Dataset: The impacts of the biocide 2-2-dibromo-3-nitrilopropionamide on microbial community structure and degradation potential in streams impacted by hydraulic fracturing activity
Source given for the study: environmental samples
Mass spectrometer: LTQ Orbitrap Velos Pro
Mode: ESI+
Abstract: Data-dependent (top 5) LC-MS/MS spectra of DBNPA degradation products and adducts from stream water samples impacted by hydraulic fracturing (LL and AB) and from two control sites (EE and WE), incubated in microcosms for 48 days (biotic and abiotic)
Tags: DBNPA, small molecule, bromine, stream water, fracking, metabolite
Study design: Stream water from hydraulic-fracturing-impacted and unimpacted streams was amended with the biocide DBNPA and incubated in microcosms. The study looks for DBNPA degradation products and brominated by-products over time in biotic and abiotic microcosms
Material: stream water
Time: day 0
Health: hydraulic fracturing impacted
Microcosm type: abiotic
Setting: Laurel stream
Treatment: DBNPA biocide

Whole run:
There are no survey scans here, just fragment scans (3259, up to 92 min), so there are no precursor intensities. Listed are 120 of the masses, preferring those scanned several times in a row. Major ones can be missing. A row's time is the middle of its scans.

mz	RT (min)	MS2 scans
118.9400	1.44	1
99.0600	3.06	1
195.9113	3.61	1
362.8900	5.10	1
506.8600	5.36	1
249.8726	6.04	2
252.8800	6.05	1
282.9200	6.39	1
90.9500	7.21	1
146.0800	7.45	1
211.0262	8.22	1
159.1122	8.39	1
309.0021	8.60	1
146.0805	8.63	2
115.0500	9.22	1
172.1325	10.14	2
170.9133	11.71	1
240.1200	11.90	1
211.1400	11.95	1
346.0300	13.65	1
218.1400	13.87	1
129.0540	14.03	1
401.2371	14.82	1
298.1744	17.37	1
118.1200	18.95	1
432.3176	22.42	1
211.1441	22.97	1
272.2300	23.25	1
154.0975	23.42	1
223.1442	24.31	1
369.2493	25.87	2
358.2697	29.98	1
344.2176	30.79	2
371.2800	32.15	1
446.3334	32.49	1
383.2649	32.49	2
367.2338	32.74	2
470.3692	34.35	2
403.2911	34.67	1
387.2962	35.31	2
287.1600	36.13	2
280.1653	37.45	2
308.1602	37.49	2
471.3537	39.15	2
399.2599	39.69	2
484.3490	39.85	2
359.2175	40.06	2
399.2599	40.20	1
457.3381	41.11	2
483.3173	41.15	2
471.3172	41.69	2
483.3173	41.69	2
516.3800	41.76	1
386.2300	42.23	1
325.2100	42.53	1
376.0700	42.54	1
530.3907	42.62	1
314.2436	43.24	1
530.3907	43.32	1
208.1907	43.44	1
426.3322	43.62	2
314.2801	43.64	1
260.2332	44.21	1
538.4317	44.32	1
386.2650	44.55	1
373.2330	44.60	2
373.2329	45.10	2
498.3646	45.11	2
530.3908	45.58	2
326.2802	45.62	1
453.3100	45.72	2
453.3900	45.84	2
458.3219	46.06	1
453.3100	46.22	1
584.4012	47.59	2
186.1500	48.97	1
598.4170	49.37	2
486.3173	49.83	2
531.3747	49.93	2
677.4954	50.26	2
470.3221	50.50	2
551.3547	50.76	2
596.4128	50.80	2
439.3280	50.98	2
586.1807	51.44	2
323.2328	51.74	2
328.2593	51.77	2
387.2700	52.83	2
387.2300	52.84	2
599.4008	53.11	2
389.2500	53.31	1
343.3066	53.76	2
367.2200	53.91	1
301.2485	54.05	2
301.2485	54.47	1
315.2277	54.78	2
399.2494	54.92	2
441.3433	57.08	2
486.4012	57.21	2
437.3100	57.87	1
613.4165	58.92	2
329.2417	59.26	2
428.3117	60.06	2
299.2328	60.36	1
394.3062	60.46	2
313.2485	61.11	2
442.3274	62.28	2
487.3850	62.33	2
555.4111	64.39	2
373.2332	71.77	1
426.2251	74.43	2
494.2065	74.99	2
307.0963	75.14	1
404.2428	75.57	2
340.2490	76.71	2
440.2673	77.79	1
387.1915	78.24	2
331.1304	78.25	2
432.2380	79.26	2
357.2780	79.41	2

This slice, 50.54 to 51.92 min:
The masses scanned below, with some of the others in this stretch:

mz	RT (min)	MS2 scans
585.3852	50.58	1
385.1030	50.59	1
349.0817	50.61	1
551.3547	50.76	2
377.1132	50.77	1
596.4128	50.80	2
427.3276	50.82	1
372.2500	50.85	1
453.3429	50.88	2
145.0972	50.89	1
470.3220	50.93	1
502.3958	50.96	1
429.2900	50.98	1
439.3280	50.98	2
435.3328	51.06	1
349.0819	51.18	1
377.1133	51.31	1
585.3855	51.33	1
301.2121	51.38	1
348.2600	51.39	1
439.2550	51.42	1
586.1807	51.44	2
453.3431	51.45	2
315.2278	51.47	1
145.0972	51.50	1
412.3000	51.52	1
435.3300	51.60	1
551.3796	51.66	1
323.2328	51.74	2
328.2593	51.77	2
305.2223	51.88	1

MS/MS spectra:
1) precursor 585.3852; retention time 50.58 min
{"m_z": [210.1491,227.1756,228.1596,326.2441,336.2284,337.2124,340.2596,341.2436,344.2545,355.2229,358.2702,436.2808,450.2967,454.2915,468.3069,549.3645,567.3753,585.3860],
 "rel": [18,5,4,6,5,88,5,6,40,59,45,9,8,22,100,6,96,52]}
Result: Tentative composition C32H54N2NaO6+. Confidence 0.51.
Annotated peaks: 585.3860: precursor; 567.3753: C32H52N2NaO5+ (loss of H2O); 468.3069: C27H43NNaO4+ (loss of C5H11NO2); 454.2915: C26H41NNaO4+ (loss of C6H13NO2); 450.2967: C27H41NNaO3+ (loss of C5H13NO3); 436.2808: C26H39NNaO3+ (loss of C6H15NO3); 358.2702: C21H37NNaO2+; 344.2545: C20H35NNaO2+; 340.2596: C21H35NNaO+; 336.2284: C21H31NNaO+; 326.2441: C20H33NNaO+; 228.1596: C12H22NO3+; 210.1491: C12H20NO2+

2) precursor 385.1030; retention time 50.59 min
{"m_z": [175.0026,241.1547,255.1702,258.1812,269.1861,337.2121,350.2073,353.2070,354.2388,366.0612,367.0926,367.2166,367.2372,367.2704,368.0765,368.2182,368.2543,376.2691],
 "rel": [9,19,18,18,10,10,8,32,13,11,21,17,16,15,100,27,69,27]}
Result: Mass differences fit NH3 to 368.0765, H2O to 367.0926.

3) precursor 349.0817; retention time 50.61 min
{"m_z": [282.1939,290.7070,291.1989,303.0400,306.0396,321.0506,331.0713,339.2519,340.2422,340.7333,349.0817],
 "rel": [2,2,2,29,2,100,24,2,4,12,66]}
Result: Mass differences fit H2O to 331.0713, C2H4 to 321.0506, C2H6O to 303.0400. Tentative formulas, best first: C19H13N2O5+ 0.50; C17H18O6P+ 0.14. The first would be C19H12N2O5 as [M+H]+. Assuming C19H13N2O5+: fragments: 331.0713 C19H11N2O4+, 321.0506 C17H9N2O5+.

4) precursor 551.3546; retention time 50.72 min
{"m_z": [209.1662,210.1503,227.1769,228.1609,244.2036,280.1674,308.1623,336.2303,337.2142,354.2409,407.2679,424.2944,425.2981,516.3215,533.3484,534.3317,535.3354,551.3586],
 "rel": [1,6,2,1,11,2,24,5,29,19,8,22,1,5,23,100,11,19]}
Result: Tentative composition C27H47N6O6+. Confidence 0.55.
Annotated peaks: 551.3586: precursor; 534.3317: C27H44N5O6+ (loss of NH3); 516.3215: C27H42N5O5+ (loss of H2O + NH3); 337.2142: C18H29N2O4+; 210.1503: C12H20NO2+

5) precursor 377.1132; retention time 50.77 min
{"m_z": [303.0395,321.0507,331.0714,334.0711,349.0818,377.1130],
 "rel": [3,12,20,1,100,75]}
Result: Mass differences fit C2H4 to 349.0818, C2H6O to 331.0714, C4H8 to 321.0507. Tentative formulas, best first: C21H17N2O5+ 0.45.

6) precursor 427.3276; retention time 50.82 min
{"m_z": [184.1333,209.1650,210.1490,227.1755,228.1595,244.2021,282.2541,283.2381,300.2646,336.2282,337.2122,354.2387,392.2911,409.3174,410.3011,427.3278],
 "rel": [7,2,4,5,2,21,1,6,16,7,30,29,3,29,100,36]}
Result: Ion C22H43N4O4+, likely [M+H]+ of C22H42N4O4; structure open. Confidence 0.99.
Annotated peaks: 427.3278: precursor; 410.3011: C22H40N3O4+ (loss of NH3); 409.3174: C22H41N4O3+ (loss of H2O); 354.2387: C18H32N3O4+ (loss of C4H11N); 300.2646: C16H34N3O2+ (loss of C6H9NO2); 283.2381: C16H31N2O2+ (loss of C6H12N2O2); 244.2021: C12H26N3O2+ (loss of C10H17NO2); 227.1755: C12H23N2O2+; 210.1490: C12H20NO2+; 184.1333: C10H18NO2+

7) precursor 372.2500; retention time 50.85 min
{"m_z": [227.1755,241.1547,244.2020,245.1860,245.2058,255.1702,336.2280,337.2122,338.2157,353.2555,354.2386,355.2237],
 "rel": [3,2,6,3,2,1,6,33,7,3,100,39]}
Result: Ion C18H34N3O5+, likely [M+H]+ of C18H33N3O5; structure open. Confidence 0.78.
Annotated peaks: 355.2237: C18H31N2O5+ (loss of NH3); 354.2386: C18H32N3O4+ (loss of H2O); 337.2122: C18H29N2O4+ (loss of H2O + NH3); 336.2280: C18H30N3O3+ (loss of 2 H2O); 244.2020: C12H26N3O2+ (loss of C6H8O3)

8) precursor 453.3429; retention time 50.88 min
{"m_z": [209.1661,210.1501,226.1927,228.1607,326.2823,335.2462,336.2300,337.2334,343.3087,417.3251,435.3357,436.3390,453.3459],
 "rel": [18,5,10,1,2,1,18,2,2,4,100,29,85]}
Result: Tentatively O=C1CCCCC(=O)NCCCCCCNC(=O)CCCCC(=O)NCCCCCCN1 (C24H44N4O4, [M+H]+). Confidence 0.65.
Structure candidates for C24H44N4O4 [M+H]+, most likely first: O=C1CCCCC(=O)NCCCCCCNC(=O)CCCCC(=O)NCCCCCCN1 (0.65); O=C1CCCCCNC(=O)CCCCCNC(=O)CCCCCNC(=O)CCCCCN1 (0.08); none of these (0.27)
Annotated peaks: 453.3459: precursor; 435.3357: C24H43N4O3+ (loss of H2O); 210.1501: C12H20NO2+; 209.1661: C12H21N2O+

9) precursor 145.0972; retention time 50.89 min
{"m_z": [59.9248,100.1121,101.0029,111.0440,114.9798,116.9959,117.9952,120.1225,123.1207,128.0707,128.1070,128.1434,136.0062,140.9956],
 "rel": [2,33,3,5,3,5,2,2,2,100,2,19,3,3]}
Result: Tentatively Adipamide, NC(=O)CCCCC(N)=O (C6H12N2O2, [M+H]+). Confidence 0.65.
Structure candidates for C6H12N2O2 [M+H]+, most likely first: Adipamide, NC(=O)CCCCC(N)=O (0.65); none of these (0.35)
Annotated peaks: 128.0707: C6H10NO2+ (loss of NH3)

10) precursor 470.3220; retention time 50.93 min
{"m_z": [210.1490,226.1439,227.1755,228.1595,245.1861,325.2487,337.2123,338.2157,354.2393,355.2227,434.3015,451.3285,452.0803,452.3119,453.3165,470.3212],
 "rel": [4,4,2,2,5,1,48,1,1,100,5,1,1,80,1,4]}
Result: Ion C24H44N3O6+, likely [M+H]+ of C24H43N3O6; structure open. Confidence 0.87.
Annotated peaks: 470.3212: precursor; 452.3119: C24H42N3O5+ (loss of H2O); 434.3015: C24H40N3O4+ (loss of 2 H2O); 355.2227: C18H31N2O5+ (loss of C6H13NO); 337.2123: C18H29N2O4+ (loss of C6H15NO2); 245.1861: C12H25N2O3+

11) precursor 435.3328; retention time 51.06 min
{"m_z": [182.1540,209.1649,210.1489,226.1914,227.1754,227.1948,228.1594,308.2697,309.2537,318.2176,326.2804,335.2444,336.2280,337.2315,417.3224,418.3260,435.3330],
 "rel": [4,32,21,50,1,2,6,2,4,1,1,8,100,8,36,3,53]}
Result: Tentative composition C24H43N4O3+. Another ion of the same compound would help confirm this. Confidence 0.69.
Annotated peaks: 435.3330: precursor; 417.3224: C24H41N4O2+ (loss of H2O); 336.2280: C18H30N3O3+ (loss of C6H13N); 335.2444: C18H31N4O2+ (loss of C6H12O); 228.1594: C12H22NO3+; 226.1914: C12H24N3O+; 210.1489: C12H20NO2+; 209.1649: C12H21N2O+

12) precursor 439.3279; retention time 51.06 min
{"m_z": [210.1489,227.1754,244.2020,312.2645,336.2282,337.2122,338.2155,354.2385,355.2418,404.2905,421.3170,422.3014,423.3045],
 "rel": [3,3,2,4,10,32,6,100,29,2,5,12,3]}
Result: Ion C23H43N4O4+, likely [M+H]+ of C23H42N4O4; structure open. Confidence 0.74.
Annotated peaks: 422.3014: C23H40N3O4+ (loss of NH3); 421.3170: C23H41N4O3+ (loss of H2O); 354.2385: C18H32N3O4+ (loss of C5H11N); 337.2122: C18H29N2O4+ (loss of C5H14N2); 336.2282: C18H30N3O3+ (loss of C5H13NO)

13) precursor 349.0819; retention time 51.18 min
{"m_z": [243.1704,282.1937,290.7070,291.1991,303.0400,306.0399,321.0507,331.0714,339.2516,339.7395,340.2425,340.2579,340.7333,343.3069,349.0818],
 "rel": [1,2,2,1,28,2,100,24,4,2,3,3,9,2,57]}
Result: Mass differences fit H2O to 331.0714, C2H4 to 321.0507, C2H6O to 303.0400. Tentative formulas, best first: C19H13N2O5+ 0.54; C17H18O6P+ 0.32. The first would be C19H12N2O5 as [M+H]+. Assuming C19H13N2O5+: assigned ions: 331.0714 C19H11N2O4+, 321.0507 C17H9N2O5+.

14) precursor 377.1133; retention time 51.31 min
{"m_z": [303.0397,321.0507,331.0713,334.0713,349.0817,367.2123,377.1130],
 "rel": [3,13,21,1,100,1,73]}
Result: Mass differences fit C2H4 to 349.0817, C2H6O to 331.0713, C4H8 to 321.0507. Tentative formulas, best first: C21H17N2O5+ 0.45.

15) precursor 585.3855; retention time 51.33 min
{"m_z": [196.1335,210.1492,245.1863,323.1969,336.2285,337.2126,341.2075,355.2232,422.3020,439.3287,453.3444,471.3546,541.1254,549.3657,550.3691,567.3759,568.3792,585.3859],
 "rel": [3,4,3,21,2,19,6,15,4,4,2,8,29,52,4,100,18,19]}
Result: Mass differences fit H2O to 567.3759, 2 H2O to 549.3657.

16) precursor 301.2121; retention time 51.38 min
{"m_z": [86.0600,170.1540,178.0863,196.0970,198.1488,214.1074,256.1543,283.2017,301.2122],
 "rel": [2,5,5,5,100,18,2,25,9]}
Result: Ion C15H29N2O4+, likely [M+H]+ of C15H28N2O4; structure open. Confidence 0.95.
Annotated peaks: 301.2122: precursor; 283.2017: C15H27N2O3+ (loss of H2O); 214.1074: C10H16NO4+ (loss of C5H13N); 198.1488: C11H20NO2+ (loss of C4H9NO2); 170.1540: C10H20NO+ (loss of C5H9NO3)

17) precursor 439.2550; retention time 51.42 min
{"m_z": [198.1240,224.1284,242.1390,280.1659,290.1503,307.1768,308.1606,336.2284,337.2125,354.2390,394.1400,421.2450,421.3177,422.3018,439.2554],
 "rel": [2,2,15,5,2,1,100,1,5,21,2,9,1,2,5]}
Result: The ion is C21H35N4O6+. Confidence 0.94.
Annotated peaks: 439.2554: precursor; 421.2450: C21H33N4O5+ (loss of H2O); 354.2390: C18H32N3O4+ (loss of C3H3NO2); 337.2125: C18H29N2O4+ (loss of C3H6N2O2); 308.1606: C15H22N3O4+ (loss of C6H13NO2); 280.1659: C14H22N3O3+ (loss of C7H13NO3); 242.1390: C12H20NO4+ (loss of C9H15N3O2)

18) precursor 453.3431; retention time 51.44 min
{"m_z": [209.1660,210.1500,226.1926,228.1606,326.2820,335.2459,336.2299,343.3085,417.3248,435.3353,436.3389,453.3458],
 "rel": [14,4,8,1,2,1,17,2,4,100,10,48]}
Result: Tentatively O=C1CCCCC(=O)NCCCCCCNC(=O)CCCCC(=O)NCCCCCCN1 (C24H44N4O4, [M+H]+). Confidence 0.65. Class: Lactams.
Structure candidates for C24H44N4O4 [M+H]+, most likely first: O=C1CCCCC(=O)NCCCCCCNC(=O)CCCCC(=O)NCCCCCCN1 (0.65); O=C1CCCCCNC(=O)CCCCCNC(=O)CCCCCNC(=O)CCCCCN1 (0.08); none of these (0.27)
Annotated peaks: 453.3458: precursor; 435.3353: C24H43N4O3+ (loss of H2O); 210.1500: C12H20NO2+; 209.1660: C12H21N2O+

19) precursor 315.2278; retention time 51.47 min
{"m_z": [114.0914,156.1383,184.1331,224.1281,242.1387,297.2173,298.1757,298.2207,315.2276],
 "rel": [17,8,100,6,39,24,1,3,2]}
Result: Ion C16H31N2O4+, likely [M+H]+ of C16H30N2O4; structure open. Confidence 0.95.
Structure candidates for C16H30N2O4 [M+H]+, most likely first: CCCCNC(=O)CCCCC(=O)NCCCCCC(=O)O (in silico) (0.21); none of these (0.79)
Annotated peaks: 315.2276: precursor; 297.2173: C16H29N2O3+ (loss of H2O); 242.1387: C12H20NO4+ (loss of C4H11N); 184.1331: C10H18NO2+ (loss of C6H13NO2); 156.1383: C9H18NO+ (loss of C7H13NO3); 114.0914: C6H12NO+

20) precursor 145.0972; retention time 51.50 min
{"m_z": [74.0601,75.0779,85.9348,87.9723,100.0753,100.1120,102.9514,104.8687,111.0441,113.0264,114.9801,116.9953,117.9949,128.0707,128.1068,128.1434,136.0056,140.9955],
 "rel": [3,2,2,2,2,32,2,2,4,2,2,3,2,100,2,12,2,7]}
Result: Tentatively Adipamide, NC(=O)CCCCC(N)=O (C6H12N2O2, [M+H]+). Confidence 0.64.
Structure candidates for C6H12N2O2 [M+H]+, most likely first: Adipamide, NC(=O)CCCCC(N)=O (0.64); none of these (0.36)
Annotated peaks: 128.0707: C6H10NO2+ (loss of NH3)

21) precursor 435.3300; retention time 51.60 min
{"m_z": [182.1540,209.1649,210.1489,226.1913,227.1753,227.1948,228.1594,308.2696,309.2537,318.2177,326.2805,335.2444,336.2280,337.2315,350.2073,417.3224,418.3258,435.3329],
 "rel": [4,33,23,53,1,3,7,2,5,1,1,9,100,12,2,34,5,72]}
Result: Tentative formulas, best first: C24H43N4O3+ 0.09.

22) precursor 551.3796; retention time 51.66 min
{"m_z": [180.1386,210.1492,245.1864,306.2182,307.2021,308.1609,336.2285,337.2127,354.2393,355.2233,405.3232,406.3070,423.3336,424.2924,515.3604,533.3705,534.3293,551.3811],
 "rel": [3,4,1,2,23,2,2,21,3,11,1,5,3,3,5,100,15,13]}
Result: Mass differences fit H2O to 533.3705. Tentative formulas, best first: C29H51N4O6+ 0.51; C27H56N2O7P+ 0.31. The first would be C29H50N4O6 as [M+H]+. Assuming C29H51N4O6+: assigned product ions: 533.3705 C29H49N4O5+, 515.3604 C29H47N4O4+, 406.3070 C23H40N3O3+, 355.2233 C18H31N2O5+, 337.2127 C18H29N2O4+, 307.2021 C17H27N2O3+.

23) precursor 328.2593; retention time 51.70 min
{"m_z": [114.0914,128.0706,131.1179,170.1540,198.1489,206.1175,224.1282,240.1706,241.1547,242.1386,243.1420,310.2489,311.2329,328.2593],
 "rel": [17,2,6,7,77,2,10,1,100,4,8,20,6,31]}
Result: Ion C17H34N3O3+, likely [M+H]+ of C17H33N3O3; structure open. Confidence 0.94.
Annotated peaks: 328.2593: precursor; 311.2329: C17H31N2O3+ (loss of NH3); 310.2489: C17H32N3O2+ (loss of H2O); 241.1547: C12H21N2O3+ (loss of C5H13N); 198.1489: C11H20NO2+ (loss of C6H14N2O); 170.1540: C10H20NO+ (loss of C7H14N2O2); 131.1179: C6H15N2O+ (loss of C11H19NO2); 114.0914: C6H12NO+

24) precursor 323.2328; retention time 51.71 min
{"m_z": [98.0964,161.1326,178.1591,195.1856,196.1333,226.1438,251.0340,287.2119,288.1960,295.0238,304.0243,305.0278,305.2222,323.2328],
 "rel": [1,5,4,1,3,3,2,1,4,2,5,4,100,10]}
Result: Tentative composition C18H31N2O3+. Confidence 0.54.
Annotated peaks: 323.2328: precursor; 305.2222: C18H29N2O2+ (loss of H2O); 178.1591: C12H20N+ (loss of C6H11NO3); 161.1326: C12H17+ (loss of C6H14N2O3)

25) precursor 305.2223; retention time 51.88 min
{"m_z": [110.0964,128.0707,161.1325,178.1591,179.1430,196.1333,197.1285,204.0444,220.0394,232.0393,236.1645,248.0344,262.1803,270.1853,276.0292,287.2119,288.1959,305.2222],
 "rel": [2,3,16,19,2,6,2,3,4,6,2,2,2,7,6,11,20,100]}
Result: Ion C18H29N2O2+, likely [M+H]+ of C18H28N2O2; structure open. Confidence 0.86.
Annotated peaks: 305.2222: precursor; 288.1959: C18H26NO2+ (loss of NH3); 287.2119: C18H27N2O+ (loss of H2O); 270.1853: C18H24NO+ (loss of H2O + NH3); 262.1803: C16H24NO2+ (loss of C2H5N); 236.1645: C14H22NO2+ (loss of C4H7N); 197.1285: C10H17N2O2+ (loss of C8H12); 196.1333: C11H18NO2+ (loss of C7H11N); 179.1430: C12H19O+ (loss of C6H10N2O); 178.1591: C12H20N+ (loss of C6H9NO2); 161.1325: C12H17+ (loss of C6H12N2O2); 128.0707: C6H10NO2+ (loss of C12H19N); 110.0964: C7H12N+ (loss of C11H17NO2)

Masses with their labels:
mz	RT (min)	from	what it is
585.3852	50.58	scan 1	tentatively C32H54N2NaO6+
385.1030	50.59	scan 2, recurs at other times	unknown (perhaps background, or a peak's tail)
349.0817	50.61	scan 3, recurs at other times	unknown (perhaps background, or a peak's tail)
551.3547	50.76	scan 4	tentatively C27H47N6O6+
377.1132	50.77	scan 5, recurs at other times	unknown (perhaps background, or a peak's tail)
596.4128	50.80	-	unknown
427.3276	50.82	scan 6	probably C22H42N4O4 [M+H]+
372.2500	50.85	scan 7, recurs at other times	probably C18H33N3O5 [M+H]+ (perhaps background, or a peak's tail)
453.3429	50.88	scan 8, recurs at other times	tentatively O=C1CCCCC(=O)NCCCCCCNC(=O)CCCCC(=O)NCCCCCCN1, C24H44N4O4 [M+H]+, usually a lab contaminant (perhaps background, or a peak's tail)
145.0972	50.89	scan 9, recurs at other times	tentatively Adipamide, C6H12N2O2 [M+H]+ (perhaps background, or a peak's tail)
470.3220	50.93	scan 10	probably C24H43N3O6 [M+H]+
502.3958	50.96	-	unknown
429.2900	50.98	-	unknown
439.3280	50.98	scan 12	probably C23H42N4O4 [M+H]+
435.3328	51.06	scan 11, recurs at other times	tentatively C24H43N4O3+ (perhaps background, or a peak's tail)
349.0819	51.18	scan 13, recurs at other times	unknown (perhaps background, or a peak's tail)
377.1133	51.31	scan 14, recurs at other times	unknown (perhaps background, or a peak's tail)
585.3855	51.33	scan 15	unknown
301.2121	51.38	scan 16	probably C15H28N2O4 [M+H]+
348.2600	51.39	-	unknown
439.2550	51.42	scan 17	C21H35N4O6+
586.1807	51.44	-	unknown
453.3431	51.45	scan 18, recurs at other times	tentatively O=C1CCCCC(=O)NCCCCCCNC(=O)CCCCC(=O)NCCCCCCN1, C24H44N4O4 [M+H]+, usually a lab contaminant (perhaps background, or a peak's tail)
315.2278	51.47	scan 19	probably C16H30N2O4 [M+H]+
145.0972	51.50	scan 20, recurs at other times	tentatively Adipamide, C6H12N2O2 [M+H]+ (perhaps background, or a peak's tail)
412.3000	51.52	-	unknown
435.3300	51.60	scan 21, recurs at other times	unknown (perhaps background, or a peak's tail)
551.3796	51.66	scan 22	unknown
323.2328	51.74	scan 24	tentatively C18H31N2O3+
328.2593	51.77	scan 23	probably C17H33N3O3 [M+H]+
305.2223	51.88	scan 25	probably C18H28N2O2 [M+H]+